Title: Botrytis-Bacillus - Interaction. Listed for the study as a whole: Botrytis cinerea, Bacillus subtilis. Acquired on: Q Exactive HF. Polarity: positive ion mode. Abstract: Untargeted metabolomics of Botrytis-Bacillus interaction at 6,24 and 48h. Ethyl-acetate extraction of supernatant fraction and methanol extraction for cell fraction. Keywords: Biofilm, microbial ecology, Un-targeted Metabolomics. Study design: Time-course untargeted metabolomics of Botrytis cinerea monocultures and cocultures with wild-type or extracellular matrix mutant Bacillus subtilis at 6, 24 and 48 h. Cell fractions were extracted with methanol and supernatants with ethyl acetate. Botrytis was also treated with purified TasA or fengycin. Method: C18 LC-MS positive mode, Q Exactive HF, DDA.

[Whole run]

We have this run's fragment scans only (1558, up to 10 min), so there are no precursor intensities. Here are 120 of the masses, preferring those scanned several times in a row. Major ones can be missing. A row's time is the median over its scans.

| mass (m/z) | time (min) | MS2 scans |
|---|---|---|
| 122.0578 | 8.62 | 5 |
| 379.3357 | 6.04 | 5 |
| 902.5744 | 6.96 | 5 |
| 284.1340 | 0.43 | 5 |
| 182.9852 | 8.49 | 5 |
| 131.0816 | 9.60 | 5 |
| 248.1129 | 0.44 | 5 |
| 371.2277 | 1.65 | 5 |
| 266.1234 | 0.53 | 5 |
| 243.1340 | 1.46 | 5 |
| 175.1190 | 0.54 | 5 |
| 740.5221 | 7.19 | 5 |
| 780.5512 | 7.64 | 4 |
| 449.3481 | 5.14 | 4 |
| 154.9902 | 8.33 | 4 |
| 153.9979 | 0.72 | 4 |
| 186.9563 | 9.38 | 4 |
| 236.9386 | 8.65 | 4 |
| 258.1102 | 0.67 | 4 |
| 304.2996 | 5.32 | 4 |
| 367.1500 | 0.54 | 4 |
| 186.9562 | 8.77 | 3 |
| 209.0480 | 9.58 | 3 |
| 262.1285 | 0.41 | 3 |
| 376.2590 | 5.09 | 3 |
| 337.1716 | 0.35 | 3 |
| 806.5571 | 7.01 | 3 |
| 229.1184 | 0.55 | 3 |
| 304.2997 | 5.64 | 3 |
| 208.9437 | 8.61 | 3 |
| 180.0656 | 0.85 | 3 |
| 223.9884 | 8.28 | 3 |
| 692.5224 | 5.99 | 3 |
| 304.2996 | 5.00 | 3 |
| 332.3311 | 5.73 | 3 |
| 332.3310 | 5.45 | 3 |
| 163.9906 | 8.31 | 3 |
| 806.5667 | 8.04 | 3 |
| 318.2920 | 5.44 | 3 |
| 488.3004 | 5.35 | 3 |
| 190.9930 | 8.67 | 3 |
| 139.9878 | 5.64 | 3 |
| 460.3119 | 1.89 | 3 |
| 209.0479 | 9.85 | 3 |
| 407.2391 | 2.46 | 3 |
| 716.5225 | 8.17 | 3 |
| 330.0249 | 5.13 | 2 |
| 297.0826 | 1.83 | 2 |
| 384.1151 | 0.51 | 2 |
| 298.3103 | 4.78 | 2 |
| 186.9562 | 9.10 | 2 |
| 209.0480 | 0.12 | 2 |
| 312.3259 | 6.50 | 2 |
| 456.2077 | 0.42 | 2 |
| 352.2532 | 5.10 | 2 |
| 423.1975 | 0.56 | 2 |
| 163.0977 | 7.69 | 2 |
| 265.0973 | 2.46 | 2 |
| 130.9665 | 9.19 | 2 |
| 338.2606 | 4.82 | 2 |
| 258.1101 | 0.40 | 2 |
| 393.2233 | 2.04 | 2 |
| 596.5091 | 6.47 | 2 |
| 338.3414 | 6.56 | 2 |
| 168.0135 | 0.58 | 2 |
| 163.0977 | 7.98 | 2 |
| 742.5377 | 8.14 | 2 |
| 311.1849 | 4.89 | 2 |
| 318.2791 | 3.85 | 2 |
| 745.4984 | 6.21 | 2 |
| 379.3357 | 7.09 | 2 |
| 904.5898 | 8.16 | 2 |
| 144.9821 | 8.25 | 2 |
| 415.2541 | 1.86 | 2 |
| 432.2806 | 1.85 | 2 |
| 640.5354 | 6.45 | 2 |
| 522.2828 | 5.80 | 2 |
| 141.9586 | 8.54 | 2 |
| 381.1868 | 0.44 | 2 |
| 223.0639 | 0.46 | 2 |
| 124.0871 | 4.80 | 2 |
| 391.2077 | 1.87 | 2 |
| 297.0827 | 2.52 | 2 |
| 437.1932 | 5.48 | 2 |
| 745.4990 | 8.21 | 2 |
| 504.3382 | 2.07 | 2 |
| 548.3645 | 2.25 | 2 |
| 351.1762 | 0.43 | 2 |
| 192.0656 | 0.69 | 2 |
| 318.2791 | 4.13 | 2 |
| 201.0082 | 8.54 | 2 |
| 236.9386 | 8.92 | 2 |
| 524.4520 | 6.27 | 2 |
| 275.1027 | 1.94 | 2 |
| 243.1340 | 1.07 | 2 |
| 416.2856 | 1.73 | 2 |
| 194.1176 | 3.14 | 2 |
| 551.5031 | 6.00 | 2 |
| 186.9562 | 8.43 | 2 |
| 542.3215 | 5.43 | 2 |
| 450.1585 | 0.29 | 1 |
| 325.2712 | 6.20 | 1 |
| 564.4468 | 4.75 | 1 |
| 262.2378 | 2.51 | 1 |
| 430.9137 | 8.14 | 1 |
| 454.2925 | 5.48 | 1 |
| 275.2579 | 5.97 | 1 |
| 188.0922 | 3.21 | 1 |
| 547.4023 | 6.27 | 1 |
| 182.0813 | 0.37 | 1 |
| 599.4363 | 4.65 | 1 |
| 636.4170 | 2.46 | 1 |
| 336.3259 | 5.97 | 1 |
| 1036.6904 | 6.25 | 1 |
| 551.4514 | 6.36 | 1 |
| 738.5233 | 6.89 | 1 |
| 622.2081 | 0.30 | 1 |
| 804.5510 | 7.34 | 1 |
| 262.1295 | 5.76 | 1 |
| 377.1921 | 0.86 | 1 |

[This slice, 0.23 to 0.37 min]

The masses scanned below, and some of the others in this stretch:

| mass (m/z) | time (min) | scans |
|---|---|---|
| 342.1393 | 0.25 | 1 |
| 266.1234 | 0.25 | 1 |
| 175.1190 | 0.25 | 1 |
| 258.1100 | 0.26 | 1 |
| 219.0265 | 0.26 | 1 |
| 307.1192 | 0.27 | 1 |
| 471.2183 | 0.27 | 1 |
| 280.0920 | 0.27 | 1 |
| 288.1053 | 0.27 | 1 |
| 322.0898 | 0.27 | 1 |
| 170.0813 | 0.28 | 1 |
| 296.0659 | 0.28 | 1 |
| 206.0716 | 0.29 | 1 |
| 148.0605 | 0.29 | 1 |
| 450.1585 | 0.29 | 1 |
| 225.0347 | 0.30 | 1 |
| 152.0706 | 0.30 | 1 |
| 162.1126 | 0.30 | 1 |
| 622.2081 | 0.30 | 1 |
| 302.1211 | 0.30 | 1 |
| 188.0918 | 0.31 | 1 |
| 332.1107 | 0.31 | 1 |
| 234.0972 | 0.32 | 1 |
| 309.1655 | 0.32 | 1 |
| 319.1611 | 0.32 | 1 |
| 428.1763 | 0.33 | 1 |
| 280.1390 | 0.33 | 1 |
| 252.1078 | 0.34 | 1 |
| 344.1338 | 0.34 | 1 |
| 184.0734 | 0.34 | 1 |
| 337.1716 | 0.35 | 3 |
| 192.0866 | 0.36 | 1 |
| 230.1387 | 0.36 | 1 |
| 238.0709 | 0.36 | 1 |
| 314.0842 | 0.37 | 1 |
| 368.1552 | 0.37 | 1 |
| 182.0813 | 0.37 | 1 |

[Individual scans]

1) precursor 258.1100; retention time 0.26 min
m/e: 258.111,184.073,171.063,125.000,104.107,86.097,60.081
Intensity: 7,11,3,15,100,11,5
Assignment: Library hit: Glycero-3-phosphocholine; C8H21NO6P; [M]+; C[N+](C)(C)CCOP(=O)(O)OCC(O)CO.
Peaks:
- 60.081 C3H10N+ (loss of C5H11O6P)
- 86.097 C5H12N+ (loss of C3H9O6P)
- 104.107 C5H14NO+ (loss of C3H7O5P)
- 125.000 C2H6O4P+ (loss of C6H15NO2)
- 184.073 C5H15NO4P+ (loss of C3H6O2)
- 258.111 C8H21NO6P+ precursor

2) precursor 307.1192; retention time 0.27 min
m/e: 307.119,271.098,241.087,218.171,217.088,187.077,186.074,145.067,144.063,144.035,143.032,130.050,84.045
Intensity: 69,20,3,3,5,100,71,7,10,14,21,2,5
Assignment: Ion formula C10H21NNaO8+; adduct and structure open. What was isolated is the M+1 isotope of that ion.

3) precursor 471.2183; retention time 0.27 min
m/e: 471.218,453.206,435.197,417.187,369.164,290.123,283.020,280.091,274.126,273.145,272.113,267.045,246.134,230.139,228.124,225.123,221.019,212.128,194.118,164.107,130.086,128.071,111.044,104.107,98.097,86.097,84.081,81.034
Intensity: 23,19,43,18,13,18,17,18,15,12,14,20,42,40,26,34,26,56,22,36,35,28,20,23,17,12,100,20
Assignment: C18H35N2O12+; most likely C18H34N2O12 as [M+H]+. No structure assigned. (p = 0.92).
Structure candidates for C18H34N2O12 [M+H]+, most likely first:
- O=C(O)C(CCCCNCC(=O)C(O)C(O)C(O)CO)NCC(=O)C(O)C(O)C(O)CO (0.44)
- NC(CCCCNCC(=O)C(O)C(OC1OC(CO)C(O)C(O)C1O)C(O)CO)C(=O)O (0.11)
- NC(CCCCNCC1(O)OCC(O)C(OC2OC(CO)C(O)C(O)C2O)C1O)C(=O)O (0.07)
- something else (0.38)
Peaks:
- 81.034 C5H5O+
- 84.081 C5H10N+
- 86.097 C5H12N+
- 98.097 C6H12N+
- 104.107 C5H14NO+
- 111.044 C6H7O2+
- 128.071 C6H10NO2+
- 130.086 C6H12NO2+
- 164.107 C10H14NO+
- 194.118 C11H16NO2+
- 212.128 C11H18NO3+
- 221.019 C9H5N2O5+
- 225.123 C11H17N2O3+
- 228.124 C11H18NO4+
- 230.139 C11H20NO4+
- 246.134 C11H20NO5+
- 273.145 C12H21N2O5+ (loss of C6H14O7)
- 290.123 C12H20NO7+ (loss of C6H15NO5)
- 417.187 C18H29N2O9+ (loss of 3 H2O)
- 435.197 C18H31N2O10+ (loss of 2 H2O)
- 471.218 C18H35N2O12+ precursor

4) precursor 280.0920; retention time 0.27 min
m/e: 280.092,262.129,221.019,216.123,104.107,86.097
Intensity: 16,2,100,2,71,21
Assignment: Neutral formula C8H20NO6P ([M+Na]+); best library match Glycero-3-phosphocholine, SMILES C[N+](C)(C)CCOP(=O)([O-])OCC(O)CO.
Peaks:
- 86.097 C5H12N+ (loss of C3H8NaO6P)
- 104.107 C5H14NO+ choline
- 221.019 C5H11NaO6P+ (loss of C3H9N)
- 280.092 C8H20NNaO6P+ precursor

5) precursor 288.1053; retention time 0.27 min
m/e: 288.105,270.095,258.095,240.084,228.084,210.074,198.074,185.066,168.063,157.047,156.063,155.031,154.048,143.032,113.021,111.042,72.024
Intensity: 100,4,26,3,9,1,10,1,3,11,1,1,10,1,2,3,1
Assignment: C10H19NNaO7+; most likely C10H19NO7 as [M+Na]+. No structure assigned. This scan alone may not settle the call. (p = 0.92).
Structure candidates for C10H19NO7 [M+Na]+, most likely first:
- O=CC(NCCCC(=O)O)C(O)C(O)C(O)CO (in silico) (0.10)
- COC(=O)C(C)NC(C=O)C(O)C(O)C(O)CO (in silico) (0.04)
- something else (0.86)
Peaks:
- 111.042 C4H8NaO2+ (loss of C6H11NO5)
- 113.021 C3H6NaO3+ (loss of C7H13NO4)
- 154.048 C5H9NNaO3+ (loss of C5H10O4)
- 157.047 C5H10NaO4+ (loss of C5H9NO3)
- 168.063 C6H11NNaO3+ (loss of C4H8O4)
- 198.074 C7H13NNaO4+ (loss of C3H6O3)
- 210.074 C8H13NNaO4+ (loss of C2H6O3)
- 228.084 C8H15NNaO5+ (loss of C2H4O2)
- 240.084 C9H15NNaO5+ (loss of CH4O2)
- 258.095 C9H17NNaO6+ (loss of CH2O)
- 270.095 C10H17NNaO6+ (loss of H2O)
- 288.105 C10H19NNaO7+ precursor

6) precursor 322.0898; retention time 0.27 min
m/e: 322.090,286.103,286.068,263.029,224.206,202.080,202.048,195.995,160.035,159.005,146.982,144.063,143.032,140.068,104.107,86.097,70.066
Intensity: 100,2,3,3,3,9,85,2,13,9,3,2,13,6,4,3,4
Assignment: C13H17NNaO7+; most likely C13H17NO7 as [M+Na]+. No structure assigned. (p = 0.92).
Peaks:
- 70.066 C4H8N+
- 104.107 C5H14NO+
- 140.068 C5H11NNaO2+ (loss of C8H6O5)
- 143.032 C4H8NaO4+ (loss of C9H9NO3)
- 159.005 C7H4NaO3+ (loss of C6H13NO4)
- 202.048 C9H9NNaO3+ (loss of C4H8O4)
- 322.090 C13H17NNaO7+ precursor

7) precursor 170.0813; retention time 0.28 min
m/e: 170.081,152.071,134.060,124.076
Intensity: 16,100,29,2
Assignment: Likely pyridoxine, Cc1ncc(CO)c(CO)c1O or a close isomer (C8H11NO3, [M+H]+). (p = 0.85).
Structure candidates for C8H11NO3 [M+H]+, most likely first:
- pyridoxine, Cc1ncc(CO)c(CO)c1O (0.46)
- something else (0.54)
Peaks:
- 134.060 C8H8NO+ (loss of 2 H2O)
- 152.071 C8H10NO2+ (loss of H2O)
- 170.081 C8H12NO3+ precursor

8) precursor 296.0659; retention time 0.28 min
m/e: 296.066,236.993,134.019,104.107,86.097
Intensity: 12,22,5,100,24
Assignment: Appears at about the same time as scan 4, and together they fit one molecule, C8H20NO6P, as [M+Na]+ there and [M+K]+ here. C8H20NO6P, seen as [M+K]+; assigned to Glycero-3-phosphocholine, C[N+](C)(C)CCOP(=O)([O-])OCC(O)CO. (p = 0.95). Likely class: Glycerophospholipids.
Structure candidates for C8H20NO6P [M+K]+, most likely first:
- Glycero-3-phosphocholine, C[N+](C)(C)CCOP(=O)([O-])OCC(O)CO (0.95)
- something else (0.05)
Peaks:
- 86.097 C5H12N+
- 104.107 C5H14NO+ choline
- 236.993 C5H11KO6P+ (loss of C3H9N)
- 296.066 C8H20KNO6P+ precursor

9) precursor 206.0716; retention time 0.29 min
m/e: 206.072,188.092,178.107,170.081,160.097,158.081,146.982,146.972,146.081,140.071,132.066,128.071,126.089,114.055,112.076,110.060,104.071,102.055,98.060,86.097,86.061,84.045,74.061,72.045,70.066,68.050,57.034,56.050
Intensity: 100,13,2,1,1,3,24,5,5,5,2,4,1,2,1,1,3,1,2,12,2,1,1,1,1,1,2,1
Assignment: Small ions: 158.081 C7H12NO3+, 146.081 C6H12NO3+, 132.066 C5H10NO3+, 128.071 C6H10NO2+, 104.071 C4H10NO2+, 86.097 C5H12N+, 86.061 C4H8NO+, 70.066 C4H8N+, 68.050 C4H6N+. No confident formula. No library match.

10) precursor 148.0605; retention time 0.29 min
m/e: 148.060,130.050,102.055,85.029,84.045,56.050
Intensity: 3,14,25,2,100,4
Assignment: glutamic acid, C5H9NO4, [M+H]+, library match (level 2). SMILES NC(CCC(=O)O)C(=O)O.
Peaks:
- 56.050 C3H6N+ (loss of C2H4O4)
- 84.045 C4H6NO+ (loss of CH2O2 + H2O)
- 85.029 C4H5O2+ (loss of CH5NO2)
- 102.055 C4H8NO2+ (loss of CH2O2)
- 130.050 C5H8NO3+ (loss of H2O)
- 148.060 C5H10NO4+ precursor

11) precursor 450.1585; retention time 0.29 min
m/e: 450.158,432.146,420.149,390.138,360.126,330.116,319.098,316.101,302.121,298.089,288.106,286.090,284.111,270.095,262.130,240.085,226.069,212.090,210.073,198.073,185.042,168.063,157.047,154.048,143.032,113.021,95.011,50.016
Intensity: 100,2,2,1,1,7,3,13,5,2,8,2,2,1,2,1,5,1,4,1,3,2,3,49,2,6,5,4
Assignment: C16H29NNaO12+; most likely C16H29NO12 as [M+Na]+. No structure assigned. (p = 0.75).
Peaks:
- 95.011 C3H4NaO2+
- 113.021 C3H6NaO3+
- 154.048 C5H9NNaO3+
- 157.047 C5H10NaO4+
- 168.063 C6H11NNaO3+
- 185.042 C6H10NaO5+
- 210.073 C8H13NNaO4+
- 226.069 C8H13NNaO5+
- 284.111 C11H19NNaO6+ (loss of C5H10O6)
- 286.090 C10H17NNaO7+ (loss of C6H12O5)
- 288.106 C10H19NNaO7+ (loss of C6H10O5)
- 302.121 C11H21NNaO7+ (loss of C5H8O5)
- 316.101 C11H19NNaO8+ (loss of C5H10O4)
- 420.149 C15H27NNaO11+ (loss of CH2O)
- 450.158 C16H29NNaO12+ precursor

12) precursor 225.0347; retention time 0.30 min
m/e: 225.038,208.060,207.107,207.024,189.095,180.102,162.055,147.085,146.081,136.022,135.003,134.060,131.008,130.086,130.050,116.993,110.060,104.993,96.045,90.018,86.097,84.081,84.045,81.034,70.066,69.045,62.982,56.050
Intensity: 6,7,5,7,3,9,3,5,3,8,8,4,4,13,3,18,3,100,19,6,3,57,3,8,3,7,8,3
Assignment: Small ions: 96.045 C5H6NO+, 81.034 C5H5O+. No confident formula. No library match.

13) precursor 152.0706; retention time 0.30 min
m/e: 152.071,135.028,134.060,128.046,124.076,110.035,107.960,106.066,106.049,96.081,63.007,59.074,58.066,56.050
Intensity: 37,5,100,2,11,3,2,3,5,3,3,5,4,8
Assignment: Comes out with scan 7, and together they fit one molecule, C8H11NO3, as [M+H]+ there and [M+H-H2O]+ here. The ion is then C8H10NO2+.
Peaks:
- 56.050 C3H6N+ (loss of C5H4O2)
- 124.076 C7H10NO+ (loss of CO)
- 134.060 C8H8NO+ (loss of H2O)
- 152.071 C8H10NO2+ precursor

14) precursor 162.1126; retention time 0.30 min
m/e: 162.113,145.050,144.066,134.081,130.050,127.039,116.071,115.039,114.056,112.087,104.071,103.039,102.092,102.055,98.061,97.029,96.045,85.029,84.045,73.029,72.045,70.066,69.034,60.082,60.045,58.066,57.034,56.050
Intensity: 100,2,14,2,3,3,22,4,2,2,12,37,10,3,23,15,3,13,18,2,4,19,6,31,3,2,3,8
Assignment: Ion formula C7H16NO3+; adduct and structure open. (p = 1.00).
Peaks:
- 56.050 C3H6N+ (loss of C4H10O3)
- 57.034 C3H5O+ (loss of C4H11NO2)
- 58.066 C3H8N+ (loss of C4H8O3)
- 60.045 C2H6NO+ (loss of C5H10O2)
- 60.082 C3H10N+ (loss of C4H6O3)
- 69.034 C4H5O+
- 70.066 C4H8N+ (loss of C3H8O3)
- 72.045 C3H6NO+ (loss of C4H10O2)
- 73.029 C3H5O2+ (loss of C4H11NO)
- 84.045 C4H6NO+
- 85.029 C4H5O2+
- 96.045 C5H6NO+
- 98.061 C5H8NO+
- 102.055 C4H8NO2+ (loss of C3H8O)
- 102.092 C5H12NO+ (loss of C2H4O2)
- 103.039 C4H7O3+ (loss of C3H9N)
- 104.071 C4H10NO2+ (loss of C3H6O)
- 114.056 C5H8NO2+
- 116.071 C5H10NO2+ (loss of C2H6O)
- 134.081 C5H12NO3+ (loss of C2H4)
- 162.113 C7H16NO3+ precursor

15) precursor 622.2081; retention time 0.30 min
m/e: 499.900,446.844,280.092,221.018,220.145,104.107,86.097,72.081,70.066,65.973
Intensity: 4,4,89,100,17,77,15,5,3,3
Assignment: Small ions: 104.107 C5H14NO+, 86.097 C5H12N+. No confident formula. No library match.

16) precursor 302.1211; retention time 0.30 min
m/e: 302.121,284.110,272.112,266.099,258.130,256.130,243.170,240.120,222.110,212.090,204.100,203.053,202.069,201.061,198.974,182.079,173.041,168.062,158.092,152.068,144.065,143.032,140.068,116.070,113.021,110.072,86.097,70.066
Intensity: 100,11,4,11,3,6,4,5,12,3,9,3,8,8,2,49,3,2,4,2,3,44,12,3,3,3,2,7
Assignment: C11H21NNaO7+; most likely C11H21NO7 as [M+Na]+. No structure assigned. (p = 0.96).
Structure candidates for C11H21NO7 [M+Na]+, most likely first:
- CC(C)C(NC(C=O)C(O)C(O)C(O)CO)C(=O)O (0.13)
- N-(1-deoxy-fructopyranos-1-yl)-valine betaine, CC(C)C(NCC1(O)OCC(O)C(O)C1O)C(=O)O (0.05)
- something else (0.82)
Peaks:
- 70.066 C4H8N+
- 113.021 C3H6NaO3+ (loss of C8H15NO4)
- 116.070 C5H10NO2+ (loss of C6H11NaO5)
- 140.068 C5H11NNaO2+ (loss of C6H10O5)
- 143.032 C4H8NaO4+ (loss of C7H13NO3)
- 144.065 C6H10NO3+ (loss of C5H11NaO4)
- 182.079 C7H13NNaO3+ (loss of C4H8O4)
- 202.069 C6H13NNaO5+ (loss of C5H8O2)
- 203.053 C6H12NaO6+ (loss of C5H9NO)
- 212.090 C8H15NNaO4+ (loss of C3H6O3)
- 222.110 C10H17NNaO3+ (loss of CH4O4)
- 240.120 C10H19NNaO4+ (loss of CH2O3)
- 302.121 C11H21NNaO7+ precursor

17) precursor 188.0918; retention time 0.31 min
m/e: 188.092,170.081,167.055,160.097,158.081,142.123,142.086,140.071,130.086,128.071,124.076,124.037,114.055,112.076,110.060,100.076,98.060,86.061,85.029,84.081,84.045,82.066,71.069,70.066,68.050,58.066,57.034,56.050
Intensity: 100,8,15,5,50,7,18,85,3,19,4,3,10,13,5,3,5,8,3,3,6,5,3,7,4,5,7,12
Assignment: Ion formula C8H14NO4+; adduct and structure open. (p = 0.99).
Peaks:
- 56.050 C3H6N+ (loss of C5H8O4)
- 57.034 C3H5O+ (loss of C5H9NO3)
- 58.066 C3H8N+ (loss of C5H6O4)
- 68.050 C4H6N+ (loss of C4H8O4)
- 70.066 C4H8N+ (loss of C4H6O4)
- 82.066 C5H8N+ (loss of C3H6O4)
- 84.045 C4H6NO+ (loss of C4H8O3)
- 86.061 C4H8NO+ (loss of C4H6O3)
- 98.060 C5H8NO+ (loss of C3H6O3)
- 110.060 C6H8NO+ (loss of C2H6O3)
- 112.076 C6H10NO+ (loss of C2H4O3)
- 114.055 C5H8NO2+ (loss of C3H6O2)
- 124.076 C7H10NO+ (loss of CH2O2 + H2O)
- 128.071 C6H10NO2+ (loss of C2H4O2)
- 140.071 C7H10NO2+ (loss of CH4O2)
- 142.086 C7H12NO2+ (loss of CH2O2)
- 158.081 C7H12NO3+ (loss of CH2O)
- 160.097 C7H14NO3+ (loss of CO)
- 170.081 C8H12NO3+ (loss of H2O)
- 188.092 C8H14NO4+ precursor

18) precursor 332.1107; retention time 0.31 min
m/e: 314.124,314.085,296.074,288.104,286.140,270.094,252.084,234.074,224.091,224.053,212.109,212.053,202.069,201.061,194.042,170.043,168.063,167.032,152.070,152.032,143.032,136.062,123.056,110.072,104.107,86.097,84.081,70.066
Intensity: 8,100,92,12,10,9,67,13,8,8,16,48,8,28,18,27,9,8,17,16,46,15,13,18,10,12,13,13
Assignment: Small ions: 123.056 C6H7N2O+, 110.072 C5H8N3+, 104.107 C5H14NO+, 86.097 C5H12N+, 84.081 C5H10N+, 70.066 C4H8N+. No confident formula. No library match.

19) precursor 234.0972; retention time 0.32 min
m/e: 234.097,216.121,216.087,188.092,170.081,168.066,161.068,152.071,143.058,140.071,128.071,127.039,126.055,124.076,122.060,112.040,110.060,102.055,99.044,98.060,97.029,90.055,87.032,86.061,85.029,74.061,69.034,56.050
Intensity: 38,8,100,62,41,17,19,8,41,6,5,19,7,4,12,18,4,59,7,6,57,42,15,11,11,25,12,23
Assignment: Ion formula C9H16NO6+; adduct and structure open. (p = 1.00). Likely class: Carboxylic acids and derivatives.
Peaks:
- 56.050 C3H6N+ (loss of C6H10O6)
- 69.034 C4H5O+ (loss of C5H11NO5)
- 74.061 C3H8NO+ (loss of C6H8O5)
- 85.029 C4H5O2+ (loss of C5H11NO4)
- 86.061 C4H8NO+ (loss of C5H8O5)
- 90.055 C3H8NO2+ (loss of C6H8O4)
- 97.029 C5H5O2+ (loss of C4H11NO4)
- 98.060 C5H8NO+ (loss of C4H8O5)
- 99.044 C5H7O2+ (loss of C4H9NO4)
- 102.055 C4H8NO2+ (loss of C5H8O4)
- 110.060 C6H8NO+ (loss of C3H8O5)
- 112.040 C5H6NO2+ (loss of C4H10O4)
- 122.060 C7H8NO+
- 124.076 C7H10NO+ (loss of C2H6O5)
- 126.055 C6H8NO2+ (loss of C3H8O4)
- 127.039 C6H7O3+ (loss of C3H9NO3)
- 128.071 C6H10NO2+ (loss of C3H6O4)
- 140.071 C7H10NO2+ (loss of C2H6O4)
- 152.071 C8H10NO2+
- 168.066 C8H10NO3+
- 170.081 C8H12NO3+ (loss of CH2O2 + H2O)
- 188.092 C8H14NO4+ (loss of CH2O2)
- 216.087 C9H14NO5+ (loss of H2O)
- 234.097 C9H16NO6+ precursor

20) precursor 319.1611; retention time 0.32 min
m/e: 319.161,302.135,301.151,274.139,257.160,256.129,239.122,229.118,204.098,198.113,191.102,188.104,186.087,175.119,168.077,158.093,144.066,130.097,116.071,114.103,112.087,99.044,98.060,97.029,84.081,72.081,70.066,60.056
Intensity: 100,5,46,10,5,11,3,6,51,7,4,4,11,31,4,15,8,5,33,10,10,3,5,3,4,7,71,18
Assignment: C12H23N4O6+; most likely C12H22N4O6 as [M+H]+. No structure assigned. (p = 0.87).
Structure candidates for C12H22N4O6 [M+H]+, most likely first:
- Imidazolone A, NC(CCCN=C1NC(=O)C(CC(O)C(O)CO)N1)C(=O)O (0.32)
- NC1=NC(CC(O)C(O)CO)C(=O)N1CCCC(N)C(=O)O (0.09)
- N=C1NC(=O)C(CC(O)C(O)CO)N1CCCC(N)C(=O)O (0.07)
- CC1(O)NC(=NCCCC(N)C(=O)O)NC(C)(C(=O)O)C1O (0.04)
- something else (0.48)
Peaks:
- 70.066 C4H8N+
- 72.081 C4H10N+
- 84.081 C5H10N+
- 97.029 C5H5O2+
- 98.060 C5H8NO+
- 99.044 C5H7O2+
- 112.087 C5H10N3+
- 114.103 C5H12N3+
- 116.071 C5H10NO2+
- 130.097 C5H12N3O+ (loss of C7H11NO5)
- 144.066 C6H10NO3+ (loss of C6H13N3O3)
- 158.093 C6H12N3O2+ (loss of C6H11NO4)
- 168.077 C7H10N3O2+ (loss of C5H13NO4)
- 175.119 C6H15N4O2+ (loss of C6H8O4)
- 186.087 C7H12N3O3+ (loss of C5H11NO3)
- 188.104 C7H14N3O3+ (loss of C5H9NO3)
- 198.113 C10H16NO3+ (loss of C2H7N3O3)
- 204.098 C7H14N3O4+ (loss of C5H9NO2)
- 229.118 C10H17N2O4+ (loss of C2H6N2O2)
- 256.129 C11H18N3O4+ (loss of CH5NO2)
- 274.139 C11H20N3O5+ (loss of CH3NO)
- 301.151 C12H21N4O5+ (loss of H2O)
- 302.135 C12H20N3O6+ (loss of NH3)
- 319.161 C12H23N4O6+ precursor

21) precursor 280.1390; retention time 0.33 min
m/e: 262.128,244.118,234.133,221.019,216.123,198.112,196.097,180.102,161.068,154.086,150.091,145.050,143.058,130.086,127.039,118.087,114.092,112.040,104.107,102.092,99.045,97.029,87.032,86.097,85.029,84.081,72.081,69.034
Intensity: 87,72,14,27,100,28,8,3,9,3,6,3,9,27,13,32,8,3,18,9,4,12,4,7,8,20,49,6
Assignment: Comes out with scan 16, and together they fit one molecule, C11H21NO7, as [M+Na]+ there and [M+H]+ here. The ion is then C11H22NO7+.
Peaks:
- 72.081 C4H10N+
- 84.081 C5H10N+ (loss of C6H12O7)
- 85.029 C4H5O2+ (loss of C7H17NO5)
- 86.097 C5H12N+ (loss of C6H10O7)
- 97.029 C5H5O2+
- 102.092 C5H12NO+ (loss of C6H10O6)
- 114.092 C6H12NO+ (loss of C5H10O6)
- 118.087 C5H12NO2+ (loss of C6H10O5)
- 130.086 C6H12NO2+ (loss of C5H10O5)
- 150.091 C9H12NO+
- 154.086 C8H12NO2+
- 196.097 C10H14NO3+
- 198.112 C10H16NO3+
- 216.123 C10H18NO4+ (loss of CH2O2 + H2O)
- 234.133 C10H20NO5+ (loss of CH2O2)
- 244.118 C11H18NO5+ (loss of 2 H2O)
- 262.128 C11H20NO6+ (loss of H2O)

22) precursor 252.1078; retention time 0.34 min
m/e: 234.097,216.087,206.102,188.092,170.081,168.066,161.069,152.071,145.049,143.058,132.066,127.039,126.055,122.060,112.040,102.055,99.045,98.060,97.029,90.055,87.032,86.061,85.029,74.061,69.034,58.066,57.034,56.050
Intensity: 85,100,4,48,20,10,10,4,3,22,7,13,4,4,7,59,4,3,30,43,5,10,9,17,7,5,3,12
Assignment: C9H18NO7+; most likely C9H17NO7 as [M+H]+. No structure assigned. (p = 0.99).
Structure candidates for C9H17NO7 [M+H]+, most likely first:
- N-(1-Deoxy-1-fructosyl)alanine, CC(NCC1(O)OC(CO)C(O)C1O)C(=O)O (0.17)
- N-(1-deoxy-fructopyranos-1-yl)-alanine betaine, CC(NCC1(O)OCC(O)C(O)C1O)C(=O)O (0.11)
- CC(NCC(=O)C(O)C(O)C(O)CO)C(=O)O (0.06)
- CC(NC(C=O)C(O)C(O)C(O)CO)C(=O)O (0.04)
- CC(NC1(CO)OCC(O)C(O)C1O)C(=O)O (0.04)
- something else (0.58)
Peaks:
- 56.050 C3H6N+ (loss of C6H12O7)
- 58.066 C3H8N+ (loss of C6H10O7)
- 69.034 C4H5O+ (loss of C5H13NO6)
- 74.061 C3H8NO+ (loss of C6H10O6)
- 85.029 C4H5O2+ (loss of C5H13NO5)
- 86.061 C4H8NO+ (loss of C5H10O6)
- 90.055 C3H8NO2+ (loss of C6H10O5)
- 97.029 C5H5O2+
- 99.045 C5H7O2+ (loss of C4H11NO5)
- 102.055 C4H8NO2+ (loss of C5H10O5)
- 112.040 C5H6NO2+
- 122.060 C7H8NO+
- 127.039 C6H7O3+
- 132.066 C5H10NO3+ (loss of C4H8O4)
- 152.071 C8H10NO2+
- 168.066 C8H10NO3+
- 170.081 C8H12NO3+
- 188.092 C8H14NO4+ (loss of CH2O2 + H2O)
- 216.087 C9H14NO5+ (loss of 2 H2O)
- 234.097 C9H16NO6+ (loss of H2O)

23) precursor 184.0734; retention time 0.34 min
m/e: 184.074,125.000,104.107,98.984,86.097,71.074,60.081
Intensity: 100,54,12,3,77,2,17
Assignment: Ion formula C5H15NO4P+; adduct and structure open. (p = 1.00).
Structure candidates for C5H14NO4P [M]+, most likely first:
- Phosphocholine, C[N+](C)(C)CCOP(=O)([O-])O (0.48)
- something else (0.52)
Peaks:
- 60.081 C3H10N+ (loss of C2H5O4P)
- 86.097 C5H12N+ (loss of H3PO4)
- 104.107 C5H14NO+ (loss of HPO3)
- 125.000 C2H6O4P+ (loss of C3H9N)
- 184.074 C5H15NO4P+ precursor

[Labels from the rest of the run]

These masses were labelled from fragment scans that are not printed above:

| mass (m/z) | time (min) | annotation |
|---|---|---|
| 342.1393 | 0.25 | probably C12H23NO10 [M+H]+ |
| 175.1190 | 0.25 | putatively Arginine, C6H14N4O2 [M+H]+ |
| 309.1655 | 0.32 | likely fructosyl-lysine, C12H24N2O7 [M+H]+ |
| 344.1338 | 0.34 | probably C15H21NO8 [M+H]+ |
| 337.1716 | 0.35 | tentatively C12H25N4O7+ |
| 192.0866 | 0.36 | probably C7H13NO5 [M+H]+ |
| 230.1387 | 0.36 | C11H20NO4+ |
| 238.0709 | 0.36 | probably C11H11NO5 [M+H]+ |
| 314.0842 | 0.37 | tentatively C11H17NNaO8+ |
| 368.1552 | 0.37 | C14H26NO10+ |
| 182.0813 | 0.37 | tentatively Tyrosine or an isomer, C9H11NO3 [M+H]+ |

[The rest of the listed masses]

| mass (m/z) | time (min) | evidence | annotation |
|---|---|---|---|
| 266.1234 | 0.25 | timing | probably [M+H]+ of the molecule that gives 288.1053 (C10H19NO7) |
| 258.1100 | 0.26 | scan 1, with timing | putatively Glycero-3-phosphocholine, C8H21NO6P [M]+, though it may just be [M+H]+ of the molecule that gives 280.0920 (putatively Glycero-3-phosphocholine) |
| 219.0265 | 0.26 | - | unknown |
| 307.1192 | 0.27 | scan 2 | perhaps an isotope peak of C10H21NNaO8+ |
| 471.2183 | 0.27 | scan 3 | probably C18H34N2O12 [M+H]+ |
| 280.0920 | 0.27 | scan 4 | putatively Glycero-3-phosphocholine, C8H20NO6P [M+Na]+ |
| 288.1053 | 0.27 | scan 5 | probably C10H19NO7 [M+Na]+ |
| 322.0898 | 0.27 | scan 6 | probably C13H17NO7 [M+Na]+ |
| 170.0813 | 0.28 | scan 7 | likely pyridoxine or an isomer, C8H11NO3 [M+H]+ |
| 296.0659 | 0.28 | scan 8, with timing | probably [M+K]+ of the molecule that gives 280.0920 (putatively Glycero-3-phosphocholine) |
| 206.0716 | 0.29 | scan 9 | unknown |
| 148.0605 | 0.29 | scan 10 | putatively glutamic acid, C5H9NO4 [M+H]+ |
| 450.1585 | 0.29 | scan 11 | probably C16H29NO12 [M+Na]+ |
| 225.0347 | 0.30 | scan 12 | unknown |
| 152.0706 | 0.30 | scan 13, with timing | probably [M+H-H2O]+ of the molecule that gives 170.0813 (likely pyridoxine or an isomer) |
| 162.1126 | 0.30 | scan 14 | C7H16NO3+ |
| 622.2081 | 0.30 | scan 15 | unknown |
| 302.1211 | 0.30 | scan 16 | probably C11H21NO7 [M+Na]+ |
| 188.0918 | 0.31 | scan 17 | C8H14NO4+ |
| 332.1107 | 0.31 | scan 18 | unknown |
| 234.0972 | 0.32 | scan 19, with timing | probably [M+H-H2O]+ of the molecule that gives 252.1078 (C9H17NO7) |
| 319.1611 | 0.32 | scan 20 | probably C12H22N4O6 [M+H]+ |
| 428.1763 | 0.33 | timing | probably [M+H]+ of the molecule that gives 450.1585 (C16H29NO12) |
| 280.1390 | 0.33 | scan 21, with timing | probably [M+H]+ of the molecule that gives 302.1211 (C11H21NO7) |
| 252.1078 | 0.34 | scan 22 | probably C9H17NO7 [M+H]+ |
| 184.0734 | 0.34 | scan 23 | C5H15NO4P+ |

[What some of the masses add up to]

- At 0.27 min, 2 masses probably come from one molecule, putatively Glycero-3-phosphocholine (C8H20NO6P): 280.0920 [M+Na]+ and 296.0659 [M+K]+.
- At 0.27 min, 2 masses probably come from one molecule, C10H19NO7: 288.1053 [M+Na]+ and 266.1234 [M+H]+.
- At 0.28 min, 2 masses probably come from one molecule, likely pyridoxine or an isomer (C8H11NO3): 170.0813 [M+H]+ and 152.0706 [M+H-H2O]+.
- At 0.29 min, 2 masses probably come from one molecule, C16H29NO12: 450.1585 [M+Na]+ and 428.1763 [M+H]+.
- At 0.30 min, 2 masses probably come from one molecule, C11H21NO7: 302.1211 [M+Na]+ and 280.1390 [M+H]+.
- At 0.34 min, 2 masses probably come from one molecule, C9H17NO7: 252.1078 [M+H]+ and 234.0972 [M+H-H2O]+.